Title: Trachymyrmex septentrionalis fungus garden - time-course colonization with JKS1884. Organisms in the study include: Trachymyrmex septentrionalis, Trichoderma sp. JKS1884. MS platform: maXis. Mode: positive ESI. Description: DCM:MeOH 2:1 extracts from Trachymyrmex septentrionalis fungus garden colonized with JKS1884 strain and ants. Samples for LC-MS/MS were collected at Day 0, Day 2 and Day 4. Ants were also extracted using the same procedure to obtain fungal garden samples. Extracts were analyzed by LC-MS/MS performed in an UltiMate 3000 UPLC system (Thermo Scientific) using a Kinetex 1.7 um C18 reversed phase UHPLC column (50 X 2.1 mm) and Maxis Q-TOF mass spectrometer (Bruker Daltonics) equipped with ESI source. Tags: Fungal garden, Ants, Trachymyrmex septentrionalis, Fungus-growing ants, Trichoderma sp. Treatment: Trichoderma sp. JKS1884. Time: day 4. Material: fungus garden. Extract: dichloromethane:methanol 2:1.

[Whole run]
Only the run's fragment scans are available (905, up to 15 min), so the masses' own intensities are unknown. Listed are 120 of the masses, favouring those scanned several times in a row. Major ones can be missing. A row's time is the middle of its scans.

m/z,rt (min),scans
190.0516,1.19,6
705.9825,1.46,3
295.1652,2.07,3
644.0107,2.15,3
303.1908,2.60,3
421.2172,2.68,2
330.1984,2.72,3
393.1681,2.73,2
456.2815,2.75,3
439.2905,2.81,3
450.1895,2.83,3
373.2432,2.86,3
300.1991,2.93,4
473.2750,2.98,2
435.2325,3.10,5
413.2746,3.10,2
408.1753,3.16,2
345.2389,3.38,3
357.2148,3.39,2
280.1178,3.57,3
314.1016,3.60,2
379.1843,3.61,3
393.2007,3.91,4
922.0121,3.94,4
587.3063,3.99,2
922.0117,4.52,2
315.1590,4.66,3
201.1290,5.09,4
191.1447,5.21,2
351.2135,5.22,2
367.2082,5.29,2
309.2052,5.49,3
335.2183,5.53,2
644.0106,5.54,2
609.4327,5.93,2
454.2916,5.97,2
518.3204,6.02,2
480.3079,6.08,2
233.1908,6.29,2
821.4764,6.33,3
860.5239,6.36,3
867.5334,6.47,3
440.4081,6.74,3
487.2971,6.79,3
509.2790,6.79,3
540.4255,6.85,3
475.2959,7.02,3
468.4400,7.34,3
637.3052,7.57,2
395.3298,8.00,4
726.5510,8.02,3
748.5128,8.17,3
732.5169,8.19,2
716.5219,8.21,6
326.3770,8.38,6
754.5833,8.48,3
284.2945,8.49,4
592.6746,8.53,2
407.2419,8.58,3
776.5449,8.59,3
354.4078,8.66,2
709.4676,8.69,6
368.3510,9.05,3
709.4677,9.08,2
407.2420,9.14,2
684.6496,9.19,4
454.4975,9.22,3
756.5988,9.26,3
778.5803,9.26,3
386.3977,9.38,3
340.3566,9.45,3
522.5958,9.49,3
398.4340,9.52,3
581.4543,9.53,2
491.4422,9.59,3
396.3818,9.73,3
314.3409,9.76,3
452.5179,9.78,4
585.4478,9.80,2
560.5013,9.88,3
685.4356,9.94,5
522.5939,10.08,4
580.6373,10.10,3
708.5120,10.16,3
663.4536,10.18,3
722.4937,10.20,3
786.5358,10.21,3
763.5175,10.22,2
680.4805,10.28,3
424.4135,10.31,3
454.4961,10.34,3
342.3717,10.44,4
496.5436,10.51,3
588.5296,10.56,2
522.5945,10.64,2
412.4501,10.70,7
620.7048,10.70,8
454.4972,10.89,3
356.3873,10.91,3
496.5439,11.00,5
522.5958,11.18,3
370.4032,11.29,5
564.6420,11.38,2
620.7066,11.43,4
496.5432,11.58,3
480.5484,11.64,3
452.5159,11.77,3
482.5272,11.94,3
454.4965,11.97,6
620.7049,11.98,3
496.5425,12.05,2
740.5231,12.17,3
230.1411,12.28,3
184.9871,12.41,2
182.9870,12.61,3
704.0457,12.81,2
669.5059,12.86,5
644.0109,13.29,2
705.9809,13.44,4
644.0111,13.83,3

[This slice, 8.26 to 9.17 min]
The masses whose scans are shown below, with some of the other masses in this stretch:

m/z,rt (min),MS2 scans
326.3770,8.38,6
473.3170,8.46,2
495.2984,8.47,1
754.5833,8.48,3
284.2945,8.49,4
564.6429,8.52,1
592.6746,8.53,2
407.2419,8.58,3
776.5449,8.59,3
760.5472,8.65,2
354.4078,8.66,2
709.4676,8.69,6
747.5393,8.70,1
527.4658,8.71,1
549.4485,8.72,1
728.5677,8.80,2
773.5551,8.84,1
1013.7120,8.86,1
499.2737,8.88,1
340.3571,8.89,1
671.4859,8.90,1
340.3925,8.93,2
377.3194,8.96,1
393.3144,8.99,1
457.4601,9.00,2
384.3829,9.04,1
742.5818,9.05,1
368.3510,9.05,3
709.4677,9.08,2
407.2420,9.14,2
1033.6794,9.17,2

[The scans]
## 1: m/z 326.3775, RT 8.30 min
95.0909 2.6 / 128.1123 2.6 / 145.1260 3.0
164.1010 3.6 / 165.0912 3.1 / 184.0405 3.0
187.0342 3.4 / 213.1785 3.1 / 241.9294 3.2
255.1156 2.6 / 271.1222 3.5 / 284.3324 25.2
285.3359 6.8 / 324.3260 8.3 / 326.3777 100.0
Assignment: Best ion formula, uncertain: C22H48N+.

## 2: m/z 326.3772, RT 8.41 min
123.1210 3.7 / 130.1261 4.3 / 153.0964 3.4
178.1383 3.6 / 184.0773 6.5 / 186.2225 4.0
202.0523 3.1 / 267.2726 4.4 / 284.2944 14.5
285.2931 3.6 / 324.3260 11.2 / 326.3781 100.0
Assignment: Best ion formula, uncertain: C22H48N+.

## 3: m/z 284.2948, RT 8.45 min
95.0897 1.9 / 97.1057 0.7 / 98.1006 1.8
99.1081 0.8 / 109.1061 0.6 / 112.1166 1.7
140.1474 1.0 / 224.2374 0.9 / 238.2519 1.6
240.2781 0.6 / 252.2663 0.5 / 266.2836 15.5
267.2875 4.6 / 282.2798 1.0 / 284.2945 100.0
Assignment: Ion formula C18H38NO+; adduct and structure open. A better scan would help confirm this.

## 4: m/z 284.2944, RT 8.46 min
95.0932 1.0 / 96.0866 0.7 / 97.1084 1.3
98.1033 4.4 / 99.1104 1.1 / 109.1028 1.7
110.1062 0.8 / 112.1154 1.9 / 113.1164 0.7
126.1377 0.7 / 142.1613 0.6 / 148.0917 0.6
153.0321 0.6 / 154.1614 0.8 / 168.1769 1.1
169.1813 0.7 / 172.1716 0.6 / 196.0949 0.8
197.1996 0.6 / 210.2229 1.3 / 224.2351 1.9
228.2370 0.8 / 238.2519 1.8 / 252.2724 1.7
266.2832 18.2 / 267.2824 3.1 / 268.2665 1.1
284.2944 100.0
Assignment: Ion formula C18H38NO+; adduct and structure open. A better scan would help confirm this.

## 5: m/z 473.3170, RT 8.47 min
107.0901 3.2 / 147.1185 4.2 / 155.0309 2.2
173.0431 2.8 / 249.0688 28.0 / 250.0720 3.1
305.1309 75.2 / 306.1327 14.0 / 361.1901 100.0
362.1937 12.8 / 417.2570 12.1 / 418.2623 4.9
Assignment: C29H46O3P+; most likely C29H45O3P as [M+H]+. No structure assigned.

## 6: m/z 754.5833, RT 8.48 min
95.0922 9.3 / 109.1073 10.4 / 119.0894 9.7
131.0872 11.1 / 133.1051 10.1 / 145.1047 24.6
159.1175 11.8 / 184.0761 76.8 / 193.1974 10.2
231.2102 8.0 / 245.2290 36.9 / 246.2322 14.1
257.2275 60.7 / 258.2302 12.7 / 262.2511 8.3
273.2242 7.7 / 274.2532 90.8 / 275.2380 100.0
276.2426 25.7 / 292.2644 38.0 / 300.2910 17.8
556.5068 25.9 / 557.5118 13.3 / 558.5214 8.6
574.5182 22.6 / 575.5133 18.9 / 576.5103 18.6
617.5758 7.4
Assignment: By mass alone: 159.1175 C12H15+, 131.0872 C10H11+.

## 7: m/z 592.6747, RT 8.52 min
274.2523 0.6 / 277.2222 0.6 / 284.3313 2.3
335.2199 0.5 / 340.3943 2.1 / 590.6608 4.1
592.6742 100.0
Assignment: Ion formula C41H86N+; adduct and structure open.

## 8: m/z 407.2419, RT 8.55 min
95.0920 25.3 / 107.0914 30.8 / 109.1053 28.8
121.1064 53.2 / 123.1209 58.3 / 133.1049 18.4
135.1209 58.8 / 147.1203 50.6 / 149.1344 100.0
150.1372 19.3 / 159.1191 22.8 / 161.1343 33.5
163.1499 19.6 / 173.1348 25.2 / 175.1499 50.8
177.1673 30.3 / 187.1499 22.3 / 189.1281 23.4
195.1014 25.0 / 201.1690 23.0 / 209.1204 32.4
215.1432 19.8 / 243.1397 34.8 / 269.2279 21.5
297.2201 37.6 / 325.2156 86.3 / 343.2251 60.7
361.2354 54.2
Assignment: By mass alone: 163.1499 C12H19+, 161.1343 C12H17+.

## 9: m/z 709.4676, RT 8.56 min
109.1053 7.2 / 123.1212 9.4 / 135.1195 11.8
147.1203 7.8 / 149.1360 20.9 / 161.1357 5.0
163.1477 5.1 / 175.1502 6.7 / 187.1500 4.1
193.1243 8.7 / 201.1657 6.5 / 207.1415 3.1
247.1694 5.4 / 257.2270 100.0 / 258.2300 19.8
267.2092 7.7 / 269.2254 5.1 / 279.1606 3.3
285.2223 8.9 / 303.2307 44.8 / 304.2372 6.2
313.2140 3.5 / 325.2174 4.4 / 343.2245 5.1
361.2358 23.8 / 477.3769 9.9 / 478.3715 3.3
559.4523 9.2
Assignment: C43H65O8+; most likely C43H64O8 as [M+H]+. No structure assigned.

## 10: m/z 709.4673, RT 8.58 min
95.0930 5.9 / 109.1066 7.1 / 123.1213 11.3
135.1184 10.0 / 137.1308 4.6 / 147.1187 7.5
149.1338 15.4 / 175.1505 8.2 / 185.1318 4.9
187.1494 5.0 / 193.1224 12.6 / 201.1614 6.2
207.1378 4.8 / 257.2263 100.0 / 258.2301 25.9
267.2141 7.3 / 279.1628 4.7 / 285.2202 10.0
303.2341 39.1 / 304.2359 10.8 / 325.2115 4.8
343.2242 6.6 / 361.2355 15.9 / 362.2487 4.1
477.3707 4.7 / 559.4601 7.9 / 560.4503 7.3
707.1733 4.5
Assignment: C43H65O8+; most likely C43H64O8 as [M+H]+. No structure assigned.
Peak formulas, by exact mass:
  303.2341 C20H31O2+
  257.2263 C19H29+
  207.1378 C13H19O2+
  193.1224 C12H17O2+
  187.1494 C14H19+
  149.1338 C11H17+
  135.1184 C10H15+
Chance of each structure for C43H64O8 [M+H]+:
  CC12CCC3C(CCC4C(C)(C(=O)O)CCCC34C)(CC1OC(=O)CC(=O)OC1CC34CCC5C(C)(C(=O)O)CCCC5(C)C3CCC1(C)C4)C2 0.12
  CC1CC23CCC4C(C)(C(=O)O)CCCC4(C)C2CCC1(OC(=O)CC(=O)OC12CCC4C(CCC5C(C)(C(=O)O)CCCC45C)(CC1C)C2)C3 0.08
  not listed 0.80

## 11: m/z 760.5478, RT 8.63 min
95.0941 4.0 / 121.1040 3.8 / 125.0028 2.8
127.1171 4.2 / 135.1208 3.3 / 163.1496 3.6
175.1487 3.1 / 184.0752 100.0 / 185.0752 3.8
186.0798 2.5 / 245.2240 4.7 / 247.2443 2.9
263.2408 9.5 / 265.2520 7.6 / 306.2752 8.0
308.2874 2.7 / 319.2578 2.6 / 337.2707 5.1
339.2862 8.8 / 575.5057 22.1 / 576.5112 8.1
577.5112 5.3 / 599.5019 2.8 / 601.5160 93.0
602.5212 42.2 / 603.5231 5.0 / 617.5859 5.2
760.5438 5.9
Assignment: Best ion formula, uncertain: C41H79NO9P+.
Peak formulas, by exact mass:
  760.5438 precursor
  575.5057 C37H67O4+
  184.0752 C5H15NO4P+

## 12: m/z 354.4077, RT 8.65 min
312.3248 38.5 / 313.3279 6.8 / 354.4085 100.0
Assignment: Best ion formula, uncertain: C24H52N+. A better scan would help confirm this.

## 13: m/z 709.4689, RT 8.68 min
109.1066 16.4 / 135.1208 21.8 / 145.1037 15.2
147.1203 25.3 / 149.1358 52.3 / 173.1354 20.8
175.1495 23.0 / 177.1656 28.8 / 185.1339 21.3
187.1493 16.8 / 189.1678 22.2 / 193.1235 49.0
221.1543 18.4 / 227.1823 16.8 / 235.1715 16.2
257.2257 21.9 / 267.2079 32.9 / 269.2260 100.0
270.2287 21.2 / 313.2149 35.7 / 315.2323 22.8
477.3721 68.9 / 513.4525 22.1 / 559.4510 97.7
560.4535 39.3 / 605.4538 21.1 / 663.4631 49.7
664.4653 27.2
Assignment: C43H65O8+; most likely C43H64O8 as [M+H]+. No structure assigned. A better scan would help confirm this.
Peak formulas, by exact mass:
  663.4631 C42H63O6+
  559.4510 C39H59O2+
  477.3721 C33H49O2+
  315.2323 C21H31O2+
  269.2260 C20H29+
  235.1715 C15H23O2+
  221.1543 C14H21O2+
  193.1235 C12H17O2+
  187.1493 C14H19+
  185.1339 C14H17+
  177.1656 C13H21+
  175.1495 C13H19+
Chance of each structure for C43H64O8 [M+H]+:
  CC12CCC3C(CCC4C(C)(C(=O)O)CCCC34C)(CC1OC(=O)CC(=O)OC1CC34CCC5C(C)(C(=O)O)CCCC5(C)C3CCC1(C)C4)C2 0.09
  CC1CC23CCC4C(C)(C(=O)O)CCCC4(C)C2CCC1(OC(=O)CC(=O)OC12CCC4C(CCC5C(C)(C(=O)O)CCCC45C)(CC1C)C2)C3 0.06
  not listed 0.85

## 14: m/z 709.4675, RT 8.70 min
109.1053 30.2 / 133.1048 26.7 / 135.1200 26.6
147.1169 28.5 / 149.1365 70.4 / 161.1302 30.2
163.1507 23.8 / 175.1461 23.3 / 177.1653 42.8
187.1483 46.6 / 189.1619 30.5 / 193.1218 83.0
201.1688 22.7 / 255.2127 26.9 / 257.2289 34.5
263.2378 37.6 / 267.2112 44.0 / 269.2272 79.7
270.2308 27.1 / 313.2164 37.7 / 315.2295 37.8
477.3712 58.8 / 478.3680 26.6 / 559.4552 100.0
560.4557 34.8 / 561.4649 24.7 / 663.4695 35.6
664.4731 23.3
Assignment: Best ion formula, uncertain: C43H65O8+. A better scan would help confirm this.

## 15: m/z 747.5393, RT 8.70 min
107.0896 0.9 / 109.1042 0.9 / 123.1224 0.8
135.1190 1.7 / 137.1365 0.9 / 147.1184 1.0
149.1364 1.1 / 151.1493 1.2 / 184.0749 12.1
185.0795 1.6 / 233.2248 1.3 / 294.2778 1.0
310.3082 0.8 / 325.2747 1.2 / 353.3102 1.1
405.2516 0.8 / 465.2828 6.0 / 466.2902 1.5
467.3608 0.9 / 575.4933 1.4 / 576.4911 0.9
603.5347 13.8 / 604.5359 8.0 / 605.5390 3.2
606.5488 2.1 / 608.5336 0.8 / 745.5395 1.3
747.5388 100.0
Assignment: By mass alone: 151.1493 C11H19+, 147.1184 C11H15+.

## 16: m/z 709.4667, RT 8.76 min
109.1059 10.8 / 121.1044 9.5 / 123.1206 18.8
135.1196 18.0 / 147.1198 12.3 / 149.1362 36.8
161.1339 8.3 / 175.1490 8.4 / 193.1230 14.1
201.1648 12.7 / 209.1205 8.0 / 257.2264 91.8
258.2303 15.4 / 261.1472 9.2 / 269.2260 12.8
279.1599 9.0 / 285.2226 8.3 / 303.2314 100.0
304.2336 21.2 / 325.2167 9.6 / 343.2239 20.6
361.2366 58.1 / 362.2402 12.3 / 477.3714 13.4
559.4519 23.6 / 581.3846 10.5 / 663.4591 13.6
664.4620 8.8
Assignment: C43H65O8+; most likely C43H64O8 as [M+H]+. No structure assigned. Class: Prenol lipids.
Peak formulas, by exact mass:
  581.3846 C36H53O6+
  559.4519 C39H59O2+
  325.2167 C22H29O2+
  303.2314 C20H31O2+
  285.2226 C20H29O+
  279.1599 C16H23O4+
  269.2260 C20H29+
  257.2264 C19H29+
  201.1648 C15H21+
  193.1230 C12H17O2+
  175.1490 C13H19+
  161.1339 C12H17+
Chance of each structure for C43H64O8 [M+H]+:
  CC12CCC3C(CCC4C(C)(C(=O)O)CCCC34C)(CC1OC(=O)CC(=O)OC1CC34CCC5C(C)(C(=O)O)CCCC5(C)C3CCC1(C)C4)C2 0.12
  CC1CC23CCC4C(C)(C(=O)O)CCCC4(C)C2CCC1(OC(=O)CC(=O)OC12CCC4C(CCC5C(C)(C(=O)O)CCCC45C)(CC1C)C2)C3 0.08
  not listed 0.80

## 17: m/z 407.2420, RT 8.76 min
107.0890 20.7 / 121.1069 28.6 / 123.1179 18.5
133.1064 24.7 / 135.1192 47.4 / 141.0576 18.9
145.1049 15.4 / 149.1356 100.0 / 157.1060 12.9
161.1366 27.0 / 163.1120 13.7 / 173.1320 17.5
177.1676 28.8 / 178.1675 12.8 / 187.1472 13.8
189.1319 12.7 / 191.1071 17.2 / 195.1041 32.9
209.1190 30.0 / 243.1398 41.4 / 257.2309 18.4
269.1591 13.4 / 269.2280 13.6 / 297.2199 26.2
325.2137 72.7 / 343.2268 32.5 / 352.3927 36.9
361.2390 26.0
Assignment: Neutral losses: CH2O2 to 361.2390, CH2O2 + H2O to 343.2268. By mass alone: 123.1179 C9H15+.

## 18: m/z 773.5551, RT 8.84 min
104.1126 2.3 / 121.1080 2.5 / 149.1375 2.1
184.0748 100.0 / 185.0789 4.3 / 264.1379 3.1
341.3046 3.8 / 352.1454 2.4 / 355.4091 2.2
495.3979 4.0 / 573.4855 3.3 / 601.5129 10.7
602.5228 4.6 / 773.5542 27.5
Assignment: Likely the lipid SM 40:8;O2 (C45H77N2O6P, [M+H]+).
Peak formulas, by exact mass:
  773.5542 precursor
  184.0748 C5H15NO4P+

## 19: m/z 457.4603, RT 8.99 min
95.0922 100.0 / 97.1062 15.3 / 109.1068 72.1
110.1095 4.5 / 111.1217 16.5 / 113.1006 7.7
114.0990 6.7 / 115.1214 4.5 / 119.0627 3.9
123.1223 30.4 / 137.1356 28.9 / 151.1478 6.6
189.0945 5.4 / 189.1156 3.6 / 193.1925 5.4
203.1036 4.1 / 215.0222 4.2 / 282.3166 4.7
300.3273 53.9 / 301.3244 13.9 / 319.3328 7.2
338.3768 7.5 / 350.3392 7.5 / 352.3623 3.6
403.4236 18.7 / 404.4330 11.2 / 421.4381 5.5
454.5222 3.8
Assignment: Best ion formula, uncertain: C29H61O3+. Another ion of the same compound would help confirm this. Some main peaks are unassigned, so the spectrum may be mixed.

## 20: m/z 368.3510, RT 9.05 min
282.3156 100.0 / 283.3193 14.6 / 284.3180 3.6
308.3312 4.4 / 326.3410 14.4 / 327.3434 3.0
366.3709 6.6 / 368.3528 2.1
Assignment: Ion formula C23H46NO2+; adduct and structure open. A better scan would help confirm this.
Peak formulas, by exact mass:
  368.3528 precursor
  308.3312 C21H42N+
  282.3156 C19H40N+

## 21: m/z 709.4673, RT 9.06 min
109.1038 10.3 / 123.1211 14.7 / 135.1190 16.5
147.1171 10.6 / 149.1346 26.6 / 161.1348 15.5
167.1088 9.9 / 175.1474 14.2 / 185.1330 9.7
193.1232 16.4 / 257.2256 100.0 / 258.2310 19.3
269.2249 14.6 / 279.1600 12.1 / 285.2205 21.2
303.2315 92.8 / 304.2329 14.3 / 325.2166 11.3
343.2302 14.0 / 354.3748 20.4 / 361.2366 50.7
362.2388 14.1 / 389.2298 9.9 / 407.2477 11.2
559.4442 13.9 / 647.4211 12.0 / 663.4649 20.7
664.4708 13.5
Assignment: Neutral losses: CH2O2 to 663.4649. By mass alone: 147.1171 C11H15+.

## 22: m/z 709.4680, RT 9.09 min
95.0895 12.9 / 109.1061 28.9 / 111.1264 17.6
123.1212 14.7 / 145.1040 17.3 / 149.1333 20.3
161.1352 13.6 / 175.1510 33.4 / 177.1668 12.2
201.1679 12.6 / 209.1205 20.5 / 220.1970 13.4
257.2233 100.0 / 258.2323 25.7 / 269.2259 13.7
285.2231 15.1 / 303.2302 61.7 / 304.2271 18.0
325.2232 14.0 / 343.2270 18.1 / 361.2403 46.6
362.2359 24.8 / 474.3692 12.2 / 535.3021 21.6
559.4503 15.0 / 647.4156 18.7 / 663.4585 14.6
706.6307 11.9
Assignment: Best ion formula, uncertain: C43H65O8+. Some main peaks are unassigned, so the spectrum may be mixed.

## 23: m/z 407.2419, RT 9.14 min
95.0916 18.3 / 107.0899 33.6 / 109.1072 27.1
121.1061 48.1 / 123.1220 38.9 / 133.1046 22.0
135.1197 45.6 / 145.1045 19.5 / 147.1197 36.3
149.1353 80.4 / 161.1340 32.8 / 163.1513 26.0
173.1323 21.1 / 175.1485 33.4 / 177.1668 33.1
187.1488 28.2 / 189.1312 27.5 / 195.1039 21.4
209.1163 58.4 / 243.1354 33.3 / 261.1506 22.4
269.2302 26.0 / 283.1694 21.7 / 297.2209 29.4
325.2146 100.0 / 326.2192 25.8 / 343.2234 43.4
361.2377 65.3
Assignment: Neutral losses: CH2O2 to 361.2377. By mass alone: 161.1340 C12H17+.

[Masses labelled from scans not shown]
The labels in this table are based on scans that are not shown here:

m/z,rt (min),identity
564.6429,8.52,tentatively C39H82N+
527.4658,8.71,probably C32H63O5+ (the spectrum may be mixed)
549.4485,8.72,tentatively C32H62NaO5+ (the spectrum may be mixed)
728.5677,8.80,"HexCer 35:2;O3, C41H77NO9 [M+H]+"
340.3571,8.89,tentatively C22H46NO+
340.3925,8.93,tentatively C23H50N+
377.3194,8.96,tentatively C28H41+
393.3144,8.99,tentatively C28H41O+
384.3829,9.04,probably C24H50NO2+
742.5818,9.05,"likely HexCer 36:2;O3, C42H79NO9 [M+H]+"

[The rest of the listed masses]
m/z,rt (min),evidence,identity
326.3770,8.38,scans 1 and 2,tentatively C22H48N+
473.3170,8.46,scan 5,probably C29H45O3P [M+H]+
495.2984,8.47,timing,probably [M+Na]+ of the molecule that gives 473.3170 (C29H45O3P)
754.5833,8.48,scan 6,unknown
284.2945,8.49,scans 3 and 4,probably C18H38NO+
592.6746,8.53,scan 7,probably C41H86N+
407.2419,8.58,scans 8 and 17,unknown
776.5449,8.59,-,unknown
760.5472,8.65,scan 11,tentatively C41H79NO9P+
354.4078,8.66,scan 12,tentatively C24H52N+
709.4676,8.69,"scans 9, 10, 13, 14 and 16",probably C43H64O8 [M+H]+
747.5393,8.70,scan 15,unknown
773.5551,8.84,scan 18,"likely SM 40:8;O2, C45H77N2O6P [M+H]+"
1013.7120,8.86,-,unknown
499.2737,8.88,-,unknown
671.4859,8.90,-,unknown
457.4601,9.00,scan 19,tentatively C29H61O3+ (the spectrum may be mixed)
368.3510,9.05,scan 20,probably C23H46NO2+
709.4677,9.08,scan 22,tentatively C43H65O8+ (the spectrum may be mixed)
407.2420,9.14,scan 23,unknown
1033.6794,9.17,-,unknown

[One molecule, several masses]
- At 8.46 min, 2 masses probably come from one molecule, C29H45O3P: 473.3170 [M+H]+ and 495.2984 [M+Na]+.